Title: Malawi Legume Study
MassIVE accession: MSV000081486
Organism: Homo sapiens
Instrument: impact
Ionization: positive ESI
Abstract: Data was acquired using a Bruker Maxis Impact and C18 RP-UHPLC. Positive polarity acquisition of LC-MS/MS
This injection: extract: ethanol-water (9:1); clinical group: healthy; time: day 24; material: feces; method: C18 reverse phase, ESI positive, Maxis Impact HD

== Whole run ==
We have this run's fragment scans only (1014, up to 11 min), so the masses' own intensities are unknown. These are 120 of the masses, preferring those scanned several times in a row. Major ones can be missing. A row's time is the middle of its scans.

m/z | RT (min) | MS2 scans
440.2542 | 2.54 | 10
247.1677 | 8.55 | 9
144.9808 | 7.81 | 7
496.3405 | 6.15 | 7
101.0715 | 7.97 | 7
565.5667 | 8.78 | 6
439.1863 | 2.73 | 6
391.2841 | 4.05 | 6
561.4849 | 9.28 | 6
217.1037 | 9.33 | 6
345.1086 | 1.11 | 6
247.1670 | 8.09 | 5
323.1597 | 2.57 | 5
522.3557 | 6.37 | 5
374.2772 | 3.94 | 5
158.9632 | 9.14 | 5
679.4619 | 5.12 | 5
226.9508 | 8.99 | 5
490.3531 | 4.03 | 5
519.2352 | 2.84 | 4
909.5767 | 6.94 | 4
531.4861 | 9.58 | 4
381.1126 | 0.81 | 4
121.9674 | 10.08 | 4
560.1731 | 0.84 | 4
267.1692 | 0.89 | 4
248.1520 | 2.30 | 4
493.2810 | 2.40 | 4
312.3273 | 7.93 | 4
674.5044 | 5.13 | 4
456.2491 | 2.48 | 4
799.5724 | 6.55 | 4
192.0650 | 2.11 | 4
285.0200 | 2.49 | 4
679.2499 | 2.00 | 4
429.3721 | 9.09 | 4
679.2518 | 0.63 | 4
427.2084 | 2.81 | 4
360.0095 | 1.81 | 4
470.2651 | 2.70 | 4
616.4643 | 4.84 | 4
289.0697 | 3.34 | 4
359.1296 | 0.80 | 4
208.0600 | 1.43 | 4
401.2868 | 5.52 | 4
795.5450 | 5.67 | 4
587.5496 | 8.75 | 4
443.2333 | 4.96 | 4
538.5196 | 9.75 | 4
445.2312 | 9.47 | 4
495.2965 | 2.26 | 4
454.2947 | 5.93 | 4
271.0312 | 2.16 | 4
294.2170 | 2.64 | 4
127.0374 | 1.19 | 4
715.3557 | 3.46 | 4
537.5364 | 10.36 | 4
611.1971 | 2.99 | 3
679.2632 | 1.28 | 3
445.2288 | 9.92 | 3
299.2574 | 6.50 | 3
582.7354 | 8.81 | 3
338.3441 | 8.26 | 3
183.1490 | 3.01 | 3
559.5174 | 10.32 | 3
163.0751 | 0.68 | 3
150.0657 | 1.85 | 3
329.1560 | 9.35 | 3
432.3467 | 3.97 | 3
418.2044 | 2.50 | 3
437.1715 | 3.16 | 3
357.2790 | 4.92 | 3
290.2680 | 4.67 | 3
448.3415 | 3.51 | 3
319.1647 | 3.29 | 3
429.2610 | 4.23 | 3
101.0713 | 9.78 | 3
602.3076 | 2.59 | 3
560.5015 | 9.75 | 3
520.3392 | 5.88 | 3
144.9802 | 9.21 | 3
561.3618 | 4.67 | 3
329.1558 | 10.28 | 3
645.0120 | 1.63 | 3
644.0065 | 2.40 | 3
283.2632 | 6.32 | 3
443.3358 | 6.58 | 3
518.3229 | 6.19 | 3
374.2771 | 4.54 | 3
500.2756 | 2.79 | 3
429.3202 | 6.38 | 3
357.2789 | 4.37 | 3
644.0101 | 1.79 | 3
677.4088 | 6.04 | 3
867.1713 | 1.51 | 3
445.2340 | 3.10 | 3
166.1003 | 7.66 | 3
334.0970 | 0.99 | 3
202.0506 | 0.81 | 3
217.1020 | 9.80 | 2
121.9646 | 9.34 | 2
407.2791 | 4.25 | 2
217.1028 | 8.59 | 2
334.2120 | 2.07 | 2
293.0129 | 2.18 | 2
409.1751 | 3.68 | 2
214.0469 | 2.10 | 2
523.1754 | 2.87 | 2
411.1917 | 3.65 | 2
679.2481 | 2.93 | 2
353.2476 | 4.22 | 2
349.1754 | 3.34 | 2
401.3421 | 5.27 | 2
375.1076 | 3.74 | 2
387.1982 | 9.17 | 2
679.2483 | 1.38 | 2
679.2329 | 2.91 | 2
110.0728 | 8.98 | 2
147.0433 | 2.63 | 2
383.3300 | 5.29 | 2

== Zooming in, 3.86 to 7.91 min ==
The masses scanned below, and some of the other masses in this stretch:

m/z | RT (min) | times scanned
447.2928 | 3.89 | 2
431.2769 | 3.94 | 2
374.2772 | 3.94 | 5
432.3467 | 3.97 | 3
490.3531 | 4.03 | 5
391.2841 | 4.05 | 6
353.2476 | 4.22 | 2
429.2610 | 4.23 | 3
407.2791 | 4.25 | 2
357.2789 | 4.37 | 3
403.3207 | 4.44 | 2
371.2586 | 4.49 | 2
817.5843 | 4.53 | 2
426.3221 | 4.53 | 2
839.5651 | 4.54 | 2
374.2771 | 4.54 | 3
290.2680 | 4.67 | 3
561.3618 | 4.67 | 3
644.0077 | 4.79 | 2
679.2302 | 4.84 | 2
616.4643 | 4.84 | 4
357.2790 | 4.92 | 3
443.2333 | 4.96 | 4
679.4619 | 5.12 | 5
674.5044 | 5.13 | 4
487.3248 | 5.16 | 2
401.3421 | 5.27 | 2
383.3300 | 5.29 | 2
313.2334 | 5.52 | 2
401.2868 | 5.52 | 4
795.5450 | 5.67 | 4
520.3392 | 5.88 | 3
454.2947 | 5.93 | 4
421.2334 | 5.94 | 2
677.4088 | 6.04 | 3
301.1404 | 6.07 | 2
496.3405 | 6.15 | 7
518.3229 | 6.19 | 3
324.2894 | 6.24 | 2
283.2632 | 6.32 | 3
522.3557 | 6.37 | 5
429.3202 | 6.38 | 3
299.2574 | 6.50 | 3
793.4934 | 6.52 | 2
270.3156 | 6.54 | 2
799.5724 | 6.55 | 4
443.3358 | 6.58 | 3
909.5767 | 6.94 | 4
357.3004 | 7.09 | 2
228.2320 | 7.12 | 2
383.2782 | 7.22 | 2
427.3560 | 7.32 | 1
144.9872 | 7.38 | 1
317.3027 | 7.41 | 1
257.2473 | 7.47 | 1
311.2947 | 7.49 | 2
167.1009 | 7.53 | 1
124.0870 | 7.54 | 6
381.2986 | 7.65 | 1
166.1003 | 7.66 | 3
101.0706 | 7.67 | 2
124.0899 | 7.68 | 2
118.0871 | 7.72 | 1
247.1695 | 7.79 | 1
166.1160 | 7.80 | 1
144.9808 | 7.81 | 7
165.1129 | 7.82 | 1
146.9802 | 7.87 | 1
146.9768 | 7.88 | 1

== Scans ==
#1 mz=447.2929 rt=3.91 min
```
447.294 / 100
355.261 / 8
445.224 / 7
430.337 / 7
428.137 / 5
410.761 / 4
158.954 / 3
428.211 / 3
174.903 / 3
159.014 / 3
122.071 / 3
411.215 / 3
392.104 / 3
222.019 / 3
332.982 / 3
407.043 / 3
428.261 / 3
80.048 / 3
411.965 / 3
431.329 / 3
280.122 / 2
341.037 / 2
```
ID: Ion formula probably C21H44NaO8+. Another ion of the same compound would help confirm this.

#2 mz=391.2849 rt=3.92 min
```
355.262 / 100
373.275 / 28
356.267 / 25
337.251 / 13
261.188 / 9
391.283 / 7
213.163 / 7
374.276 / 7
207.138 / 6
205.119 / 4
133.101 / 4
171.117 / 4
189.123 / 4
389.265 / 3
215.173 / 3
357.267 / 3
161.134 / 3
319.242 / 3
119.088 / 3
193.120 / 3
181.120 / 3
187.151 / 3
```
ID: [M+H-H2O]+ of C24H40O5; probably cholic acid, CC(CCC(=O)O)C1CCC2C3C(O)CC4CC(O)CCC4(C)C3CC(O)C12C or a near isomer. Likely class: Steroids and steroid derivatives.
Assigned peaks: 207.138 = C13H19O2+ (C11H20O2 lost); 213.163 = C16H21+ (C8H18O4 lost); 337.251 = C24H33O+ (3 H2O lost); 355.262 = C24H35O2+ (2 H2O lost); 373.275 = C24H37O3+ (H2O lost); 391.283 = precursor
Possible structures (probability): cholic acid, CC(CCC(=O)O)C1CCC2C3C(O)CC4CC(O)CCC4(C)C3CC(O)C12C as [M+H-H2O]+, p=36%; CC(CCC(=O)O)C1CCC2C3CCC4CC(O)CCC4(C)C34OC4CC12C as [M+H]+, p=4%; 3beta-Hydroxy-11-oxo-5beta-cholan-24-oic Acid, CC(CCC(=O)O)C1CCC2C3CCC4CC(O)CCC4(C)C3C(=O)CC12C as [M+H]+, p=4%; CC(CCC(=O)O)C1CCC2C3C(O)CC4CC(O)CCC4(C)C3C(O)CC12C as [M+H-H2O]+, p=4%; 3alpha,12alpha,15alpha-Trihydroxy-5beta-cholan-24-oic Acid, CC(CCC(=O)O)C1CC(O)C2C3CCC4CC(O)CCC4(C)C3CC(O)C12C as [M+H-H2O]+, p=4%; not listed, p=48%

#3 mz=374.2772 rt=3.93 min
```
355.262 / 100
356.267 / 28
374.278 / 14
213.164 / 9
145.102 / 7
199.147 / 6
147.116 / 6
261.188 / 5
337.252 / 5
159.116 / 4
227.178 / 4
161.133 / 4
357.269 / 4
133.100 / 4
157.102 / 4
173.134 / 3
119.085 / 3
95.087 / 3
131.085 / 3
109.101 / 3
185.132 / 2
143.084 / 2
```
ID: Fragments with one fitting formula: 145.102 C11H13+. Ranked ion formulas (unconfirmed): C20H37N3NaO2+, score 0.09.

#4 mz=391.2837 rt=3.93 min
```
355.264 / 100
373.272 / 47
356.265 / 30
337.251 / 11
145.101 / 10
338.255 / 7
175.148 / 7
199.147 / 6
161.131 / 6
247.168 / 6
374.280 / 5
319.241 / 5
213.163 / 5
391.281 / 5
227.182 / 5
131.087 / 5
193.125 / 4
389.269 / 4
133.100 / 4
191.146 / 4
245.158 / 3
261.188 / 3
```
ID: [M+H-H2O]+ of C24H40O5; probably cholic acid, CC(CCC(=O)O)C1CCC2C3C(O)CC4CC(O)CCC4(C)C3CC(O)C12C or a near isomer.
Assigned peaks: 131.087 = C10H11+; 145.101 = C11H13+; 175.148 = C13H19+; 199.147 = C15H19+ (C9H20O4 lost); 213.163 = C16H21+ (C8H18O4 lost); 247.168 = C16H23O2+ (C8H16O2 lost); 319.241 = C24H31+; 337.251 = C24H33O+ (3 H2O lost); 355.264 = C24H35O2+ (2 H2O lost); 373.272 = C24H37O3+ (H2O lost); 391.281 = precursor
Possible structures (probability): cholic acid, CC(CCC(=O)O)C1CCC2C3C(O)CC4CC(O)CCC4(C)C3CC(O)C12C as [M+H-H2O]+, p=36%; CC(CCC(=O)O)C1CCC2C3CCC4CC(O)CCC4(C)C34OC4CC12C as [M+H]+, p=4%; 3beta-Hydroxy-11-oxo-5beta-cholan-24-oic Acid, CC(CCC(=O)O)C1CCC2C3CCC4CC(O)CCC4(C)C3C(=O)CC12C as [M+H]+, p=4%; CC(CCC(=O)O)C1CCC2C3C(O)CC4CC(O)CCC4(C)C3C(O)CC12C as [M+H-H2O]+, p=4%; 3alpha,12alpha,15alpha-Trihydroxy-5beta-cholan-24-oic Acid, CC(CCC(=O)O)C1CC(O)C2C3CCC4CC(O)CCC4(C)C3CC(O)C12C as [M+H-H2O]+, p=4%; not listed, p=48%

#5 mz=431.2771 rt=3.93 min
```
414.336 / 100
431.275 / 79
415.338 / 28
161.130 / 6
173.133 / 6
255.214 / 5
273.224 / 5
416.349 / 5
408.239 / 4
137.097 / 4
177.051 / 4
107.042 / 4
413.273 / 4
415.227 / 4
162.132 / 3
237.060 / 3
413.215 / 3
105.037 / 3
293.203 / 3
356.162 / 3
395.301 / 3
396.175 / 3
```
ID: Ion formula probably C24H40NaO5+. A better scan would help confirm this. Some main peaks are unassigned, so the spectrum may be mixed.

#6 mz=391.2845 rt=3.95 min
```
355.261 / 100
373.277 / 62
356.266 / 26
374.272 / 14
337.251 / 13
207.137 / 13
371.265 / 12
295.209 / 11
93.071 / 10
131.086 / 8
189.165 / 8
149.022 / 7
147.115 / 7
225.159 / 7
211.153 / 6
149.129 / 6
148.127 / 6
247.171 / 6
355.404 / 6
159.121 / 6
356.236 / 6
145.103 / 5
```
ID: The ion is C24H39O4+. A better scan would help confirm this.

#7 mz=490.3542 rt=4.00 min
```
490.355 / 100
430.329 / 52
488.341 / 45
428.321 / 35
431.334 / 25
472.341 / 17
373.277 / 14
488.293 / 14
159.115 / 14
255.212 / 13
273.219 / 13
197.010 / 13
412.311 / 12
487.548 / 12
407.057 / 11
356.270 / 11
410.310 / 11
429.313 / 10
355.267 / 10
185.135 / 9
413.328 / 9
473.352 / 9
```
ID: Ion formula probably C29H48NO5+.

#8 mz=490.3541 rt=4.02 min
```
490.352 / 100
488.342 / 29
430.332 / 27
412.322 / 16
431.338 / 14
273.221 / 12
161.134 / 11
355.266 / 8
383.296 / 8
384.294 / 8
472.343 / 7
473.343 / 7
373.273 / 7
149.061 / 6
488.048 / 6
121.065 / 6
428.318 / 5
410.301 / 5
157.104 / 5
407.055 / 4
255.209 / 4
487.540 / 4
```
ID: Likely formula C29H47NO5 ([M+H]+, ion C29H48NO5+). A better scan would help confirm this.
Assigned peaks: 121.065 = C8H9O+; 149.061 = C9H9O2+; 161.134 = C12H17+; 255.209 = C19H27+; 273.221 = C19H29O+; 373.273 = C24H37O3+ (C5H11NO2 lost); 383.296 = C26H39O2+ (C3H9NO3 lost); 412.322 = C27H42NO2+ (C2H6O3 lost); 428.318 = C27H42NO3+ (C2H6O2 lost); 430.332 = C27H44NO3+ (C2H4O2 lost); 472.343 = C29H46NO4+ (H2O lost); 490.352 = precursor
Possible structures for C29H47NO5 [M+H]+ (probability): CC(=O)OC1CC(CO)CNC12OC1CC3C4CCC5CC(O)CCC5(C)C4CCC3(C)C1C2C (in silico), p=11%; CC(=O)OC1CCC2(C)C(CCC3C2CCC2(C)C3CC3OC4(NCC(CO)CC4O)C(C)C32)C1 (in silico), p=4%; not listed, p=85%

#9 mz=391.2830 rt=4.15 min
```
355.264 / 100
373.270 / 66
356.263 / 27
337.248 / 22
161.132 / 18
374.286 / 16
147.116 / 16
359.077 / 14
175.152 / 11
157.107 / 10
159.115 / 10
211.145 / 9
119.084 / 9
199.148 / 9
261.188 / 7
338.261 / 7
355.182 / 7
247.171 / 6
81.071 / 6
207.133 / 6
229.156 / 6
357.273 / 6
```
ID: The ion is C24H39O4+.

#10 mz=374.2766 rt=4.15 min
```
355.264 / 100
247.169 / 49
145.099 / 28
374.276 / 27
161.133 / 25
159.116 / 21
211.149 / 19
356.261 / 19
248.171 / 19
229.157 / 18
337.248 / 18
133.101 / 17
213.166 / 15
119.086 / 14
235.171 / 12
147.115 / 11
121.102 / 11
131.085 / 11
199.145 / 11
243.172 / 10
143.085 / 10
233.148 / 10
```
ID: Fragments with one fitting formula: 161.133 C12H17+, 133.101 C10H13+, 121.102 C9H13+, 119.086 C9H11+.

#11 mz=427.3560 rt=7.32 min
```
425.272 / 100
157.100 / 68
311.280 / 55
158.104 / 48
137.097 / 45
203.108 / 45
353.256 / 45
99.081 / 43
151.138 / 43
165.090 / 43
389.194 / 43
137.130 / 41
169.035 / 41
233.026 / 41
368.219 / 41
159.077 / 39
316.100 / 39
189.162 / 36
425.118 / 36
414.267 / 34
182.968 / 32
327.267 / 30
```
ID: Ion formula probably C29H47O2+. A better scan would help confirm this.

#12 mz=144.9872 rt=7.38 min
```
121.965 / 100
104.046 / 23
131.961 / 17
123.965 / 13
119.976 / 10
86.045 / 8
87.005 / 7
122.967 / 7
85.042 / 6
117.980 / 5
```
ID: Likely inorganic or metal-containing ion.

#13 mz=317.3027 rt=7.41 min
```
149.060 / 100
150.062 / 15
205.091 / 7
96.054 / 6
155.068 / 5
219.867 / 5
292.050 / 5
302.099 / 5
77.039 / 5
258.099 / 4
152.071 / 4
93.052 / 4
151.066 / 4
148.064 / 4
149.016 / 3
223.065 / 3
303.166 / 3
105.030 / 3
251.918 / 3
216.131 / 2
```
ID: The ion is C19H41O3+. A better scan would help confirm this.

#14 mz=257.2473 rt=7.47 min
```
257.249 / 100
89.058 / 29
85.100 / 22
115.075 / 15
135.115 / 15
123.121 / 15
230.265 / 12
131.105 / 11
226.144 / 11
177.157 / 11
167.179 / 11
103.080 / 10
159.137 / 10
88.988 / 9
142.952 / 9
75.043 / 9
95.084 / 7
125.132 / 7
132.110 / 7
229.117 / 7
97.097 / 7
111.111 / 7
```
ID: The ion is C16H33O2+. A better scan would help confirm this.

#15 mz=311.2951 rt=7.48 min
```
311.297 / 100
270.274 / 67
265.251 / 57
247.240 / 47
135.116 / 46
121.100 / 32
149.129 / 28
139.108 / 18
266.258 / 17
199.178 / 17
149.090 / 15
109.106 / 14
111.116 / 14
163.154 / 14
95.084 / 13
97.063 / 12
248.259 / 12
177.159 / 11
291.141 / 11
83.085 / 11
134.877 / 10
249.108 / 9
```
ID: The ion is C20H39O2+.

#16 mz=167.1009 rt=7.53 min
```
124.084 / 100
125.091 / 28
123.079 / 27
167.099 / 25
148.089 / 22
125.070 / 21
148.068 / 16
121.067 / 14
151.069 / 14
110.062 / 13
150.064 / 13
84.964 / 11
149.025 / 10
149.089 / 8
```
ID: The ion is C8H12N3O+. The selected precursor is its M+1 isotope peak.

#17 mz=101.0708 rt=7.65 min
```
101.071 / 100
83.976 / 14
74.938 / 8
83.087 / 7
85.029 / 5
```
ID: Likely formula C4H8N2O ([M+H]+, ion C4H9N2O+).

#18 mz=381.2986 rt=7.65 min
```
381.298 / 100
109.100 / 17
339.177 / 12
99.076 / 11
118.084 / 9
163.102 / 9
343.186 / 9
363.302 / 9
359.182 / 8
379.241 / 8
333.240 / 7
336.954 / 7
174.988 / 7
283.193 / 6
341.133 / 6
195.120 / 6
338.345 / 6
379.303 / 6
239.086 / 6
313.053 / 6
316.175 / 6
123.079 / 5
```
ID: Ion formula probably C23H41O4+. A better scan would help confirm this.

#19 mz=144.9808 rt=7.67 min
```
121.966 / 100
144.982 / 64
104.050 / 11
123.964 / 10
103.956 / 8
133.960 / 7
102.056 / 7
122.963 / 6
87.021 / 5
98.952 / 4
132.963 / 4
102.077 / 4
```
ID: No confident match or formula.

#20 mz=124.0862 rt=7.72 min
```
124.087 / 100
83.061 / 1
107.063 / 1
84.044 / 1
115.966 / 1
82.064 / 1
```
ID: The ion is C6H10N3+.

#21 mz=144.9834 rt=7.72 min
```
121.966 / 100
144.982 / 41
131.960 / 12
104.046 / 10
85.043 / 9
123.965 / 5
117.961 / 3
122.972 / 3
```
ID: Ion formula probably C5H2N2NaS+. A better scan would help confirm this. Some main peaks are unassigned, so the spectrum may be mixed.

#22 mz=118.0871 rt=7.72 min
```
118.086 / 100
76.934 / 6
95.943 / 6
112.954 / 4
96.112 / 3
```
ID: Ion formula probably C5H12NO2+. A better scan would help confirm this.

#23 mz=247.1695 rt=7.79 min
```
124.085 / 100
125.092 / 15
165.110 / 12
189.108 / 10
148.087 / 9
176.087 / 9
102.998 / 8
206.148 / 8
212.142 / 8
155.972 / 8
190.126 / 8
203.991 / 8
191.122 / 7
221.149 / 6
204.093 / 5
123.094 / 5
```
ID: Ion formula probably C16H23O2+. A better scan would help confirm this. Some main peaks are unassigned, so the spectrum may be mixed.

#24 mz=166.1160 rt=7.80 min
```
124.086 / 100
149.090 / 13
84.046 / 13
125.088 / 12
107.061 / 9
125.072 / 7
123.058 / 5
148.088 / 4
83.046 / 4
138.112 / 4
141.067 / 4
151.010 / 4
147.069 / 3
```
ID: Ion formula probably C8H13N4+. The selected precursor is its M+1 isotope peak.

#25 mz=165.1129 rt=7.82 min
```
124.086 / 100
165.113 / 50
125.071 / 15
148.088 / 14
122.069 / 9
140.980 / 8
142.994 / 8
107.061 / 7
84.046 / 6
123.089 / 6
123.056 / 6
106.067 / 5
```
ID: Ion formula probably C8H13N4+. A better scan would help confirm this.
Assigned peaks: 107.061 = C6H7N2+ (C2H6N2 lost); 124.086 = C6H10N3+ (C2H3N lost); 148.088 = C8H10N3+ (NH3 lost); 165.113 = precursor

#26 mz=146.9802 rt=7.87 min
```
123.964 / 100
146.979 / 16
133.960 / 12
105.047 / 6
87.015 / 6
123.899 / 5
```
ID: Likely inorganic or metal-containing ion.

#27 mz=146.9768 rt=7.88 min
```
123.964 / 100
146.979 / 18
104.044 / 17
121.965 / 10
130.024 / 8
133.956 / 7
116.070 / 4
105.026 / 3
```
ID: Likely inorganic or metal-containing ion.

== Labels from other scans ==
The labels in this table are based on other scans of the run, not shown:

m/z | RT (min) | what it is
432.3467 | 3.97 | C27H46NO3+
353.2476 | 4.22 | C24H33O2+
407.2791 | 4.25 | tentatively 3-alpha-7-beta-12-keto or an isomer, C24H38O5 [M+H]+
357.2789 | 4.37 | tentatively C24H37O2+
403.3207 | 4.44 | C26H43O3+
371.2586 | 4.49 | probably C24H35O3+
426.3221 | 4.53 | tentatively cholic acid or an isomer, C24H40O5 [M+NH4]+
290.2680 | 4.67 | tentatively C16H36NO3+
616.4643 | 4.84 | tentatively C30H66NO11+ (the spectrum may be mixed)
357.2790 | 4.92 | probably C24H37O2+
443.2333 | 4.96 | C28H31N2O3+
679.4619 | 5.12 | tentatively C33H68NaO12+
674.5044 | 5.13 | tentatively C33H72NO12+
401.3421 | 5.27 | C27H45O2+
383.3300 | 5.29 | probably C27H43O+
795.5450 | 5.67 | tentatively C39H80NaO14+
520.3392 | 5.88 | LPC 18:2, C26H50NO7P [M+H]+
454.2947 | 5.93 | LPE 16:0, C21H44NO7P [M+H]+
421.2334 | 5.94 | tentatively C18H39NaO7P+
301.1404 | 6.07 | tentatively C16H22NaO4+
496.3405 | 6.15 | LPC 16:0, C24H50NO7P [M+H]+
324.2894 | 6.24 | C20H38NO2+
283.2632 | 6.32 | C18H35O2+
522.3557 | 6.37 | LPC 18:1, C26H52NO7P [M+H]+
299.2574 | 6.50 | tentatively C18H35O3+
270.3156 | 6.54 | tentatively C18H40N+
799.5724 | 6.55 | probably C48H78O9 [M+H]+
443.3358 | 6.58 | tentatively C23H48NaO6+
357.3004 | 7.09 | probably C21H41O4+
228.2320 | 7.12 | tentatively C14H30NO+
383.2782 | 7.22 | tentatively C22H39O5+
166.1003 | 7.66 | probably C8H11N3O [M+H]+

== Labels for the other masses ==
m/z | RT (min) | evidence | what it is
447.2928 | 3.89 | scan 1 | tentatively C21H44NaO8+
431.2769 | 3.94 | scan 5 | tentatively C24H40NaO5+ (the spectrum may be mixed)
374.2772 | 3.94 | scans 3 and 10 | unlabelled
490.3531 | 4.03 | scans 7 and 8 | probably C29H47NO5 [M+H]+
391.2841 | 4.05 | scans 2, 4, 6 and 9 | likely cholic acid or an isomer, C24H40O5 [M+H-H2O]+
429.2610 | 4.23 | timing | probably [M+Na]+ of the molecule that gives 407.2791 (tentatively 3-alpha-7-beta-12-keto or an isomer)
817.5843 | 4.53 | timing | probably [2M+H]+ of the molecule that gives 426.3221 (tentatively cholic acid or an isomer)
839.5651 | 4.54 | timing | probably [2M+Na]+ of the molecule that gives 426.3221 (tentatively cholic acid or an isomer)
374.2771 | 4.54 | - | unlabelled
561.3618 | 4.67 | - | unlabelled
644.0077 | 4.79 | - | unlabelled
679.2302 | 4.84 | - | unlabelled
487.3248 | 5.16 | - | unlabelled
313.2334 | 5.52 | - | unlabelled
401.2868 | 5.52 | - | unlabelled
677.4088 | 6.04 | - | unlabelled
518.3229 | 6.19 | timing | probably [M+Na]+ of the molecule that gives 496.3405 (LPC 16:0)
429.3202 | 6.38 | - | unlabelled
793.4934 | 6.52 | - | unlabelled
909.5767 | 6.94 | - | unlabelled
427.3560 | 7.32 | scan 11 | tentatively C29H47O2+
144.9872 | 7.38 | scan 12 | probably an inorganic or metal-containing ion
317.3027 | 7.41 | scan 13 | probably C19H41O3+
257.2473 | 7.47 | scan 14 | probably C16H33O2+
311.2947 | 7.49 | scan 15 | probably C20H39O2+
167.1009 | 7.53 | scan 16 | perhaps an isotope peak of C8H12N3O+
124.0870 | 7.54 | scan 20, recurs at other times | probably C6H10N3+ (perhaps background, or a peak's tail)
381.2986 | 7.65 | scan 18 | tentatively C23H41O4+
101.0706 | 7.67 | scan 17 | probably C4H8N2O [M+H]+
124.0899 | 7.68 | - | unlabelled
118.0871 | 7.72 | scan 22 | tentatively C5H12NO2+
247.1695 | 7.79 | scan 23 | tentatively C16H23O2+ (the spectrum may be mixed)
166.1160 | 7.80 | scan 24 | perhaps an isotope peak of C8H13N4+
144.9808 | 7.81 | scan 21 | tentatively C5H2N2NaS+ (the spectrum may be mixed)
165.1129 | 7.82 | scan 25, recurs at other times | tentatively C8H13N4+ (perhaps background, or a peak's tail)
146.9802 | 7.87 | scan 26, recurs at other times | probably an inorganic or metal-containing ion (perhaps background, or a peak's tail)
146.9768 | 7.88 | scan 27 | probably an inorganic or metal-containing ion

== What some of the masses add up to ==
- At 4.25 min, 2 masses probably come from one molecule, tentatively 3-alpha-7-beta-12-keto or an isomer (C24H38O5): 407.2791 [M+H]+ and 429.2610 [M+Na]+.
- At 4.53 min, 3 masses probably come from one molecule, tentatively cholic acid or an isomer (C24H40O5): 426.3221 [M+NH4]+, 817.5843 [2M+H]+ and 839.5651 [2M+Na]+.
- At 6.15 min, 2 masses probably come from one molecule, LPC 16:0 (C24H50NO7P): 496.3405 [M+H]+ and 518.3229 [M+Na]+.